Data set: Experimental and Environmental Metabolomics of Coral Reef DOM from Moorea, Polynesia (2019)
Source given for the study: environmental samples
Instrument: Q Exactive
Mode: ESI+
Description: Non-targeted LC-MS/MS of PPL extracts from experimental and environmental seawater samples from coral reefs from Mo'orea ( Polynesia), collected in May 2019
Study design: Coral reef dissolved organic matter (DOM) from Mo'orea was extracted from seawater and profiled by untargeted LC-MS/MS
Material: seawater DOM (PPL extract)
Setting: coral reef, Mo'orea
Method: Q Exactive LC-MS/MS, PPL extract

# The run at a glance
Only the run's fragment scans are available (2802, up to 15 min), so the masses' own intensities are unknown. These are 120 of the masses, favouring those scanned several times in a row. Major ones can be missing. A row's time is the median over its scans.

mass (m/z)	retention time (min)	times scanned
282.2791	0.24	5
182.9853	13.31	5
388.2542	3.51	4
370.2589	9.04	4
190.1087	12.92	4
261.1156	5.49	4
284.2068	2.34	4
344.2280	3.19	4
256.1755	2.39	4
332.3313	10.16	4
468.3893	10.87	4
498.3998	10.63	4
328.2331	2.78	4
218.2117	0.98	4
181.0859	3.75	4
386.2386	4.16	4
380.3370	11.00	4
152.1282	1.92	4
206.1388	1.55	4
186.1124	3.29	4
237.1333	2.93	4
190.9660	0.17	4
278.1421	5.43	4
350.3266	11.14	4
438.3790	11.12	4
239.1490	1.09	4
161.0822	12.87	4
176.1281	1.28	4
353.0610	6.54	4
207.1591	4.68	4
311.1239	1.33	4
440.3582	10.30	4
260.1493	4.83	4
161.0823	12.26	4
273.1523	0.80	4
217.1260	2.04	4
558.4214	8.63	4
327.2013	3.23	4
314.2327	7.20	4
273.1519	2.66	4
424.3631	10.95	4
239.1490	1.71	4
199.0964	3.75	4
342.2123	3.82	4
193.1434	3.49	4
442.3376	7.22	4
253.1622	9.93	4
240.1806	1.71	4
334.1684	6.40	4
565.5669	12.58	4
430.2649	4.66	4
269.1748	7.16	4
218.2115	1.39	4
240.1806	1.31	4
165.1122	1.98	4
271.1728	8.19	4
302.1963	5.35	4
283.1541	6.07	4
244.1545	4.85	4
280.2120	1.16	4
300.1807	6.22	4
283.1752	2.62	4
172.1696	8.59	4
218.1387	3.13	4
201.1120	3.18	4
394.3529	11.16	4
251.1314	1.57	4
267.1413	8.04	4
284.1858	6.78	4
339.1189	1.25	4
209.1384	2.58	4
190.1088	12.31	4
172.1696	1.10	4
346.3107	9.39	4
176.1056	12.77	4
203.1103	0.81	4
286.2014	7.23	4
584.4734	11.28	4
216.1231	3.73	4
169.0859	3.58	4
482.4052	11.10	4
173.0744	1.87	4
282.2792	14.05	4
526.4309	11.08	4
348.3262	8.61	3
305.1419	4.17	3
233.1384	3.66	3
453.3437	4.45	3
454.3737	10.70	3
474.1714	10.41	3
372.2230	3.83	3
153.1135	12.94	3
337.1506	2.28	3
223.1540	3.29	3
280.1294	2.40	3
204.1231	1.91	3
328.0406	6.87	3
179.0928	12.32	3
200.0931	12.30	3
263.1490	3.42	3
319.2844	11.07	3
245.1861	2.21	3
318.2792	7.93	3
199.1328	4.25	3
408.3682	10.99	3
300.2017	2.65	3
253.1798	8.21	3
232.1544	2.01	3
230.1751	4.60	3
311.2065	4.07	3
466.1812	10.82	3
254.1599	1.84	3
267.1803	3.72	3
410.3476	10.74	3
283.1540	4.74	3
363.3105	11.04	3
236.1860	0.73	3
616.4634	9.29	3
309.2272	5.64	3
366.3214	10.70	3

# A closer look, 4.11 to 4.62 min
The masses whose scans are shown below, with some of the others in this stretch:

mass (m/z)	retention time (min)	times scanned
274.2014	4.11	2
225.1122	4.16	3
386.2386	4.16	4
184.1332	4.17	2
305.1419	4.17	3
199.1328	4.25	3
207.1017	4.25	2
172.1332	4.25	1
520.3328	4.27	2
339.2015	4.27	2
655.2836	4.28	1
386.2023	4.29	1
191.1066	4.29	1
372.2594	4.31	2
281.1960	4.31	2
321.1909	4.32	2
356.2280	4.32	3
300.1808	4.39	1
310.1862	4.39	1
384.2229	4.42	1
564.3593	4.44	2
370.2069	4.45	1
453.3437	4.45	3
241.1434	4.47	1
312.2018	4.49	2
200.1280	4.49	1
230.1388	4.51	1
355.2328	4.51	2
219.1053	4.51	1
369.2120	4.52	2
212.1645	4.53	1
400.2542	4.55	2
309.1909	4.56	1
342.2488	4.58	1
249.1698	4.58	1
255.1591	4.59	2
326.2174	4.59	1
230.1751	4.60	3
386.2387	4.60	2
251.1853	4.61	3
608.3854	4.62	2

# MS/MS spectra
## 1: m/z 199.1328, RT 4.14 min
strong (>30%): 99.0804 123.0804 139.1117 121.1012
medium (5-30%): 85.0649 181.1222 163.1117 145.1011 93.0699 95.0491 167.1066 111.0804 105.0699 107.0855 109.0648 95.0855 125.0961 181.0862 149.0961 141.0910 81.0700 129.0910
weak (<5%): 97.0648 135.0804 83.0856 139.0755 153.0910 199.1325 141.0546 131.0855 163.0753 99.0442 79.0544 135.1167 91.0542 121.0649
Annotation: C11H19O3+; most likely C11H18O3 as [M+H]+. No structure assigned. (p = 0.79).
Peak assignments: 199.1325 precursor; 181.1222 C11H17O2+ loss of H2O; 167.1066 C10H15O2+ loss of CH4O; 163.1117 C11H15O+ loss of 2 H2O; 149.0961 C10H13O+; 145.1011 C11H13+ loss of 3 H2O; 141.0910 C8H13O2+ loss of C3H6O; 139.1117 C9H15O+ loss of C2H4O2; 135.0804 C9H11O+; 129.0910 C7H13O2+ loss of C4H6O; 125.0961 C8H13O+ loss of C3H6O2; 121.1012 C9H13+ loss of C2H6O3; 111.0804 C7H11O+ loss of C4H8O2; 109.0648 C7H9O+ loss of C4H10O2; 107.0855 C8H11+ loss of C3H8O3; 105.0699 C8H9+; 99.0804 C6H11O+; 97.0648 C6H9O+; 95.0855 C7H11+; 95.0491 C6H7O+; 93.0699 C7H9+; 85.0649 C5H9O+; 83.0856 C6H11+; 81.0700 C6H9+

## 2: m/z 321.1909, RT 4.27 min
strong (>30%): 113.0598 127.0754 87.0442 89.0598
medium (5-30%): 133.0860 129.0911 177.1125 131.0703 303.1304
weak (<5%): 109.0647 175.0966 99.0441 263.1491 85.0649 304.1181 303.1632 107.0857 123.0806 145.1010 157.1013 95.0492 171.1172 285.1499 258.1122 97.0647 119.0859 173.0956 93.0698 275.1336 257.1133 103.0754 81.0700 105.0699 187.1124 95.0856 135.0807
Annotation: C15H29O7+; most likely C15H28O7 as [M+H]+. No structure assigned. (p = 0.79).
Peak assignments: 263.1491 C12H23O6+ loss of C3H6O; 177.1125 C8H17O4+; 175.0966 C8H15O4+; 133.0860 C6H13O3+; 131.0703 C6H11O3+; 129.0911 C7H13O2+; 127.0754 C7H11O2+; 113.0598 C6H9O2+; 109.0647 C7H9O+; 99.0441 C5H7O2+; 89.0598 C4H9O2+; 87.0442 C4H7O2+; 85.0649 C5H9O+

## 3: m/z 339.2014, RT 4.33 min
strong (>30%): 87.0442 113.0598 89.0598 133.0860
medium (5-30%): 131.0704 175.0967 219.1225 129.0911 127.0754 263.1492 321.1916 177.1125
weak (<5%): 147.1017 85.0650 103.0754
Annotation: C15H31O8+; most likely C15H30O8 as [M+H]+. No structure assigned. (p = 0.92).
Peak assignments: 321.1916 C15H29O7+ loss of H2O; 263.1492 C12H23O6+ loss of C3H8O2; 219.1225 C10H19O5+; 177.1125 C8H17O4+; 175.0967 C8H15O4+; 147.1017 C7H15O3+; 133.0860 C6H13O3+; 131.0704 C6H11O3+; 129.0911 C7H13O2+; 127.0754 C7H11O2+; 113.0598 C6H9O2+; 89.0598 C4H9O2+; 87.0442 C4H7O2+; 85.0650 C5H9O+

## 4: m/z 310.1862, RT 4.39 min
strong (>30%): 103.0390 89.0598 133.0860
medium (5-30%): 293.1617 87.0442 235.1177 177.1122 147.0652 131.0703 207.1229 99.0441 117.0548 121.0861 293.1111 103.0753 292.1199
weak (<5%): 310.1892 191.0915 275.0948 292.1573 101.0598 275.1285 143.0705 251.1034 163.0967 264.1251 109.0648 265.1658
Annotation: C13H28NO7+; most likely C13H24O7 as [M+NH4]+. No structure assigned. (p = 0.89).
Peak assignments: 310.1892 precursor; 235.1177 C10H19O6+ loss of C3H9NO; 207.1229 C9H19O5+; 191.0915 C8H15O5+; 177.1122 C8H17O4+; 147.0652 C6H11O4+; 133.0860 C6H13O3+; 131.0703 C6H11O3+; 121.0861 C5H13O3+; 117.0548 C5H9O3+; 103.0753 C5H11O2+; 103.0390 C4H7O3+; 99.0441 C5H7O2+; 89.0598 C4H9O2+; 87.0442 C4H7O2+

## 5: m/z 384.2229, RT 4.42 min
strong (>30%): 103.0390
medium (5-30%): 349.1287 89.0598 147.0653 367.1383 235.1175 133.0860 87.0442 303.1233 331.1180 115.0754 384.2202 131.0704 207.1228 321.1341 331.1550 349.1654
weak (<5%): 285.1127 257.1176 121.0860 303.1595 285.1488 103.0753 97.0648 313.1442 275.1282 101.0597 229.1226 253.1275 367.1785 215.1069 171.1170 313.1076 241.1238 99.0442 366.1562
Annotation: C16H34NO9+; most likely C16H30O9 as [M+NH4]+. No structure assigned. (p = 0.80).
Peak assignments: 384.2202 precursor; 235.1175 C10H19O6+; 207.1228 C9H19O5+; 147.0653 C6H11O4+; 133.0860 C6H13O3+; 131.0704 C6H11O3+; 115.0754 C6H11O2+; 103.0390 C4H7O3+; 89.0598 C4H9O2+; 87.0442 C4H7O2+

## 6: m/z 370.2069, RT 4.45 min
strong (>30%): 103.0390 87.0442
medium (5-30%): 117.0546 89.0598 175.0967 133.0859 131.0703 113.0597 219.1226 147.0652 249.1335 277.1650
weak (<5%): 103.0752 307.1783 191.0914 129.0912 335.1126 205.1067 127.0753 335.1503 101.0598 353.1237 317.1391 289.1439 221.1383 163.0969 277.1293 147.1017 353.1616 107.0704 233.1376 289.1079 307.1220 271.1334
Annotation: C15H32NO9+; most likely C15H28O9 as [M+NH4]+. No structure assigned. (p = 0.91).
Peak assignments: 277.1650 C13H25O6+ loss of C2H7NO3; 249.1335 C11H21O6+; 219.1226 C10H19O5+; 175.0967 C8H15O4+; 147.0652 C6H11O4+; 133.0859 C6H13O3+; 131.0703 C6H11O3+; 117.0546 C5H9O3+; 113.0597 C6H9O2+; 103.0752 C5H11O2+; 103.0390 C4H7O3+; 89.0598 C4H9O2+; 87.0442 C4H7O2+

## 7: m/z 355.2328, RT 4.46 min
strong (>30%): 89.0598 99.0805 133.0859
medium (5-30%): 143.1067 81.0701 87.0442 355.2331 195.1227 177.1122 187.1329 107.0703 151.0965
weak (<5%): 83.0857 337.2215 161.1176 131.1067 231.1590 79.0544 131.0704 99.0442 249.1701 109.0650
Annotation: C16H35O8+; most likely C16H34O8 as [M+H]+. No structure assigned. (p = 0.98). Class: Organooxygen compounds.
Peak assignments: 355.2331 precursor; 337.2215 C16H33O7+ loss of H2O; 195.1227 C8H19O5+; 187.1329 C10H19O3+; 177.1122 C8H17O4+; 151.0965 C6H15O4+; 143.1067 C8H15O2+; 133.0859 C6H13O3+; 107.0703 C4H11O3+; 99.0805 C6H11O+; 89.0598 C4H9O2+; 87.0442 C4H7O2+; 83.0857 C6H11+; 81.0701 C6H9+
Structure candidates for C16H34O8 [M+H]+, most likely first: CCC(CO)(COCCOCCO)COCCOCCOCCO (in silico) (0.15); something else (0.85)

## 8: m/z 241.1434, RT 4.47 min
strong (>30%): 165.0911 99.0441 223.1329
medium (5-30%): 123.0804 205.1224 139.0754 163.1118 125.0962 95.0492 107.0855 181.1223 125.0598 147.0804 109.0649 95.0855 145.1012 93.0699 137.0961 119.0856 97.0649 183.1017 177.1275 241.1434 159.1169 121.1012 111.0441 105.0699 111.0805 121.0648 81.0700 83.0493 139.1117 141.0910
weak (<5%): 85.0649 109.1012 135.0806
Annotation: Composition C13H21O4+; not identified further. (p = 0.99).
Peak assignments: 241.1434 precursor; 223.1329 C13H19O3+ loss of H2O; 205.1224 C13H17O2+ loss of 2 H2O; 183.1017 C10H15O3+ loss of C3H6O; 181.1223 C11H17O2+ loss of C2H4O2; 177.1275 C12H17O+ loss of CH2O2 + H2O; 165.0911 C10H13O2+ loss of C3H8O2; 163.1118 C11H15O+ loss of C2H6O3; 159.1169 C12H15+; 147.0804 C10H11O+; 145.1012 C11H13+; 141.0910 C8H13O2+; 139.1117 C9H15O+; 139.0754 C8H11O2+; 137.0961 C9H13O+; 135.0806 C9H11O+; 125.0962 C8H13O+; 125.0598 C7H9O2+; 121.1012 C9H13+; 121.0648 C8H9O+; 119.0856 C9H11+; 111.0805 C7H11O+; 111.0441 C6H7O2+; 109.1012 C8H13+; 109.0649 C7H9O+; 107.0855 C8H11+; 105.0699 C8H9+; 99.0441 C5H7O2+; 97.0649 C6H9O+; 95.0855 C7H11+; 95.0492 C6H7O+; 93.0699 C7H9+; 85.0649 C5H9O+; 83.0493 C5H7O+; 81.0700 C6H9+
Structure candidates for C13H20O4 [M+H]+, most likely first: tridecane-2,5,8,11-tetrone, CCC(=O)CCC(=O)CCC(=O)CCC(C)=O (0.10); tridecane-2,5,8,12-tetrone, CC(=O)CCCC(=O)CCC(=O)CCC(C)=O (0.06); tridecane-2,5,9,12-tetrone, CC(=O)CCC(=O)CCCC(=O)CCC(C)=O (0.06); something else (0.78)

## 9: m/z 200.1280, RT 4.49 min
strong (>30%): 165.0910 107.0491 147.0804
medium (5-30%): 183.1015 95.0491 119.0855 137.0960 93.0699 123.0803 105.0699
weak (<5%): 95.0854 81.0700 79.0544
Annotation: Composition C10H18NO3+; not identified further. (p = 1.00).
Peak assignments: 183.1015 C10H15O3+ loss of NH3; 165.0910 C10H13O2+ loss of H2O + NH3; 147.0804 C10H11O+ loss of 2 H2O + NH3; 137.0960 C9H13O+ loss of CH5NO2; 119.0855 C9H11+; 107.0491 C7H7O+; 105.0699 C8H9+; 95.0491 C6H7O+; 93.0699 C7H9+

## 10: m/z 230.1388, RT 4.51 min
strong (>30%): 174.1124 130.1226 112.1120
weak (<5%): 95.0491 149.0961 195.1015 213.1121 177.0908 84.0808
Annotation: Composition C11H20NO4+; not identified further. (p = 1.00).
Peak assignments: 174.1124 C8H16NO3+ loss of C3H4O; 130.1226 C7H16NO+; 112.1120 C7H14N+

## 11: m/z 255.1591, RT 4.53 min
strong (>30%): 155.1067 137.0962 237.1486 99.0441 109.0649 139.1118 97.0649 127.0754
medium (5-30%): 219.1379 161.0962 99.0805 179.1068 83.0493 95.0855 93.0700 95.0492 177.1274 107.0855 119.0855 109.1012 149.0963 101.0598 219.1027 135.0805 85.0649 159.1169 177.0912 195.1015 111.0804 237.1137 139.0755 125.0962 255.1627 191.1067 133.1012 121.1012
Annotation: Composition C14H23O4+; not identified further. (p = 0.94).
Peak assignments: 237.1486 C14H21O3+ loss of H2O; 219.1379 C14H19O2+ loss of 2 H2O; 195.1015 C11H15O3+ loss of C3H8O; 191.1067 C12H15O2+; 179.1068 C11H15O2+ loss of C3H8O2; 177.1274 C12H17O+ loss of C2H6O3; 177.0912 C11H13O2+; 161.0962 C11H13O+; 159.1169 C12H15+; 155.1067 C9H15O2+; 149.0963 C10H13O+; 139.1118 C9H15O+; 139.0755 C8H11O2+; 137.0962 C9H13O+; 135.0805 C9H11O+; 133.1012 C10H13+; 127.0754 C7H11O2+; 125.0962 C8H13O+; 121.1012 C9H13+; 119.0855 C9H11+; 111.0804 C7H11O+; 109.1012 C8H13+; 109.0649 C7H9O+; 107.0855 C8H11+; 101.0598 C5H9O2+; 99.0805 C6H11O+; 99.0441 C5H7O2+; 97.0649 C6H9O+; 95.0855 C7H11+; 95.0492 C6H7O+; 93.0700 C7H9+; 85.0649 C5H9O+; 83.0493 C5H7O+

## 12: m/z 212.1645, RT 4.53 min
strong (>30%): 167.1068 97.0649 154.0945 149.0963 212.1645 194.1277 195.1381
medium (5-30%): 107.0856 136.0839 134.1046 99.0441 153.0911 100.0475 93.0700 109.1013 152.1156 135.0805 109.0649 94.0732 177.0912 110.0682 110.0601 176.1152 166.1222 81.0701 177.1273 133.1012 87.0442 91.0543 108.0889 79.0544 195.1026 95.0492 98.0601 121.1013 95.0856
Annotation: Composition C12H22NO2+; not identified further. (p = 0.97).
Peak assignments: 212.1645 precursor; 195.1381 C12H19O2+ loss of NH3; 177.1273 C12H17O+ loss of H2O + NH3; 167.1068 C10H15O2+ loss of C2H7N; 166.1222 C10H16NO+ loss of C2H6O; 153.0911 C9H13O2+ loss of C3H9N; 149.0963 C10H13O+; 135.0805 C9H11O+; 133.1012 C10H13+; 121.1013 C9H13+ loss of C3H9NO2; 110.0601 C6H8NO+; 109.1013 C8H13+; 109.0649 C7H9O+; 107.0856 C8H11+; 99.0441 C5H7O2+; 98.0601 C5H8NO+; 97.0649 C6H9O+; 95.0856 C7H11+; 95.0492 C6H7O+; 93.0700 C7H9+; 91.0543 C7H7+; 87.0442 C4H7O2+; 81.0701 C6H9+; 79.0544 C6H7+

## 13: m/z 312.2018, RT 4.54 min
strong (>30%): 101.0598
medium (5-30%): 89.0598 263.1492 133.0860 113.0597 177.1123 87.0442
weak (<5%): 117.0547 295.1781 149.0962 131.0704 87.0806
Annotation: C13H30NO7+; most likely C13H26O7 as [M+NH4]+. No structure assigned. (p = 0.99).
Peak assignments: 263.1492 C12H23O6+; 177.1123 C8H17O4+; 133.0860 C6H13O3+; 113.0597 C6H9O2+; 101.0598 C5H9O2+; 89.0598 C4H9O2+; 87.0442 C4H7O2+

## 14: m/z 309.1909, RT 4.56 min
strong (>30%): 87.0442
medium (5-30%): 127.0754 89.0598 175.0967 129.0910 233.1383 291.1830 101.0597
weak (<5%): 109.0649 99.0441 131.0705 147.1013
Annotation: C14H29O7+; most likely C14H28O7 as [M+H]+. No structure assigned. (p = 0.92).
Peak assignments: 233.1383 C11H21O5+ loss of C3H8O2; 175.0967 C8H15O4+; 129.0910 C7H13O2+; 127.0754 C7H11O2+; 101.0597 C5H9O2+; 89.0598 C4H9O2+; 87.0442 C4H7O2+

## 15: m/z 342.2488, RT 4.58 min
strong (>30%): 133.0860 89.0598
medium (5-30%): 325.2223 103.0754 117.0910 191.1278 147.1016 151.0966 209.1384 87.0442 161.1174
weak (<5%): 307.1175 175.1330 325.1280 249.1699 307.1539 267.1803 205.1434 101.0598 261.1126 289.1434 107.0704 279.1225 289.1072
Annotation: C15H36NO7+; most likely C15H32O7 as [M+NH4]+. No structure assigned. (p = 0.93). Class: Organooxygen compounds.
Peak assignments: 325.2223 C15H33O7+ loss of NH3; 209.1384 C9H21O5+; 161.1174 C8H17O3+; 151.0966 C6H15O4+; 147.1016 C7H15O3+; 133.0860 C6H13O3+; 117.0910 C6H13O2+; 103.0754 C5H11O2+; 89.0598 C4H9O2+; 87.0442 C4H7O2+

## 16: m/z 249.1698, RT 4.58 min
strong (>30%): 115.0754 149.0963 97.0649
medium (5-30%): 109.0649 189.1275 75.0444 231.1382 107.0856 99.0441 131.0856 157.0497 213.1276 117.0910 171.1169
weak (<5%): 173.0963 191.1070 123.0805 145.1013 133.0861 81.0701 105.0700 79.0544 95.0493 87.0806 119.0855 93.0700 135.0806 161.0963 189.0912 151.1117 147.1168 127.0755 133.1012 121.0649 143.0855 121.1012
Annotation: C12H25O5+; most likely C12H24O5 as [M+H]+. No structure assigned. (p = 0.95).
Peak assignments: 149.0963 C10H13O+; 131.0856 C10H11+; 117.0910 C6H13O2+; 115.0754 C6H11O2+; 109.0649 C7H9O+; 107.0856 C8H11+; 99.0441 C5H7O2+; 97.0649 C6H9O+; 75.0444 C3H7O2+

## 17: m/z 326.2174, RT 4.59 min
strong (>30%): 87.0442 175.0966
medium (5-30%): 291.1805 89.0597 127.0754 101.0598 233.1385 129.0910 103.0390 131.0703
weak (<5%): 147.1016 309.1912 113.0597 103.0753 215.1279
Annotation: Elutes with scan 14, and together they fit one molecule, C14H28O7, as [M+H]+ there and [M+NH4]+ here. That would make the ion C14H32NO7+.
Peak assignments: 291.1805 C14H27O6+ loss of H2O + NH3; 233.1385 C11H21O5+; 175.0966 C8H15O4+; 147.1016 C7H15O3+; 131.0703 C6H11O3+; 129.0910 C7H13O2+; 127.0754 C7H11O2+; 103.0390 C4H7O3+; 101.0598 C5H9O2+; 89.0597 C4H9O2+; 87.0442 C4H7O2+

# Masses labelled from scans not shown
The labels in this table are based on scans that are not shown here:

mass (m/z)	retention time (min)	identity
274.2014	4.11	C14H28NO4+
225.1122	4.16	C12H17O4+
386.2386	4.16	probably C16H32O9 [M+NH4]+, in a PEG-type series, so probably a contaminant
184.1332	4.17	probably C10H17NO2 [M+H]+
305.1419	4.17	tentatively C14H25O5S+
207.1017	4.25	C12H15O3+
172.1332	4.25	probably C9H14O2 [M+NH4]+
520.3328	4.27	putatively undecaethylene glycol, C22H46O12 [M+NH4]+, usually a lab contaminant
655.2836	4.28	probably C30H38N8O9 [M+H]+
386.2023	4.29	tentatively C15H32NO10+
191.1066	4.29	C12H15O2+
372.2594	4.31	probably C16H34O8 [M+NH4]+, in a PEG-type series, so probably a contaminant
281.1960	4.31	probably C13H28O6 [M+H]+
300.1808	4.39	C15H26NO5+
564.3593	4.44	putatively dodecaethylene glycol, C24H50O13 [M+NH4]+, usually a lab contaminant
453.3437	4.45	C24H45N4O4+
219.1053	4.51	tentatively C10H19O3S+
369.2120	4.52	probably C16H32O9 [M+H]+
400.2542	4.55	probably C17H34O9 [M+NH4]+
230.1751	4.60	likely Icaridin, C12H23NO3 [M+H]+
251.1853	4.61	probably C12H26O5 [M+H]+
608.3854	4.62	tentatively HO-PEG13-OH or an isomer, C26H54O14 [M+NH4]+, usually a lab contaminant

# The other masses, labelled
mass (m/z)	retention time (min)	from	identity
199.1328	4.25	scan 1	probably C11H18O3 [M+H]+
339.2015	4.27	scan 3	probably C15H30O8 [M+H]+
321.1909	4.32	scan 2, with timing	probably [M+H-H2O]+ of the molecule that gives 339.2015 (C15H30O8)
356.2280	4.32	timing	probably [M+NH4]+ of the molecule that gives 339.2015 (C15H30O8)
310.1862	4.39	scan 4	probably C13H24O7 [M+NH4]+
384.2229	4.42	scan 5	probably C16H30O9 [M+NH4]+
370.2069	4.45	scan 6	probably C15H28O9 [M+NH4]+
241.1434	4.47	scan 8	C13H21O4+
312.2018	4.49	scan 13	probably C13H26O7 [M+NH4]+
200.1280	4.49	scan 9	C10H18NO3+
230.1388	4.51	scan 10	C11H20NO4+
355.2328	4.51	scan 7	probably C16H34O8 [M+H]+, in a PEG-type series, so probably a contaminant
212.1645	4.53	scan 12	C12H22NO2+
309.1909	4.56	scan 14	probably C14H28O7 [M+H]+
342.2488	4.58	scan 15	probably C15H32O7 [M+NH4]+
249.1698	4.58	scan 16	probably C12H24O5 [M+H]+
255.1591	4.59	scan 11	C14H23O4+
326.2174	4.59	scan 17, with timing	probably [M+NH4]+ of the molecule that gives 309.1909 (C14H28O7)
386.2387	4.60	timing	probably [M+NH4]+ of the molecule that gives 369.2120 (C16H32O9)

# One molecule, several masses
- At 4.27 min, 3 masses probably come from one molecule, C15H30O8: 339.2015 [M+H]+, 356.2280 [M+NH4]+ and 321.1909 [M+H-H2O]+.
- At 4.52 min, 2 masses probably come from one molecule, C16H32O9: 369.2120 [M+H]+ and 386.2387 [M+NH4]+.
- At 4.56 min, 2 masses probably come from one molecule, C14H28O7: 309.1909 [M+H]+ and 326.2174 [M+NH4]+.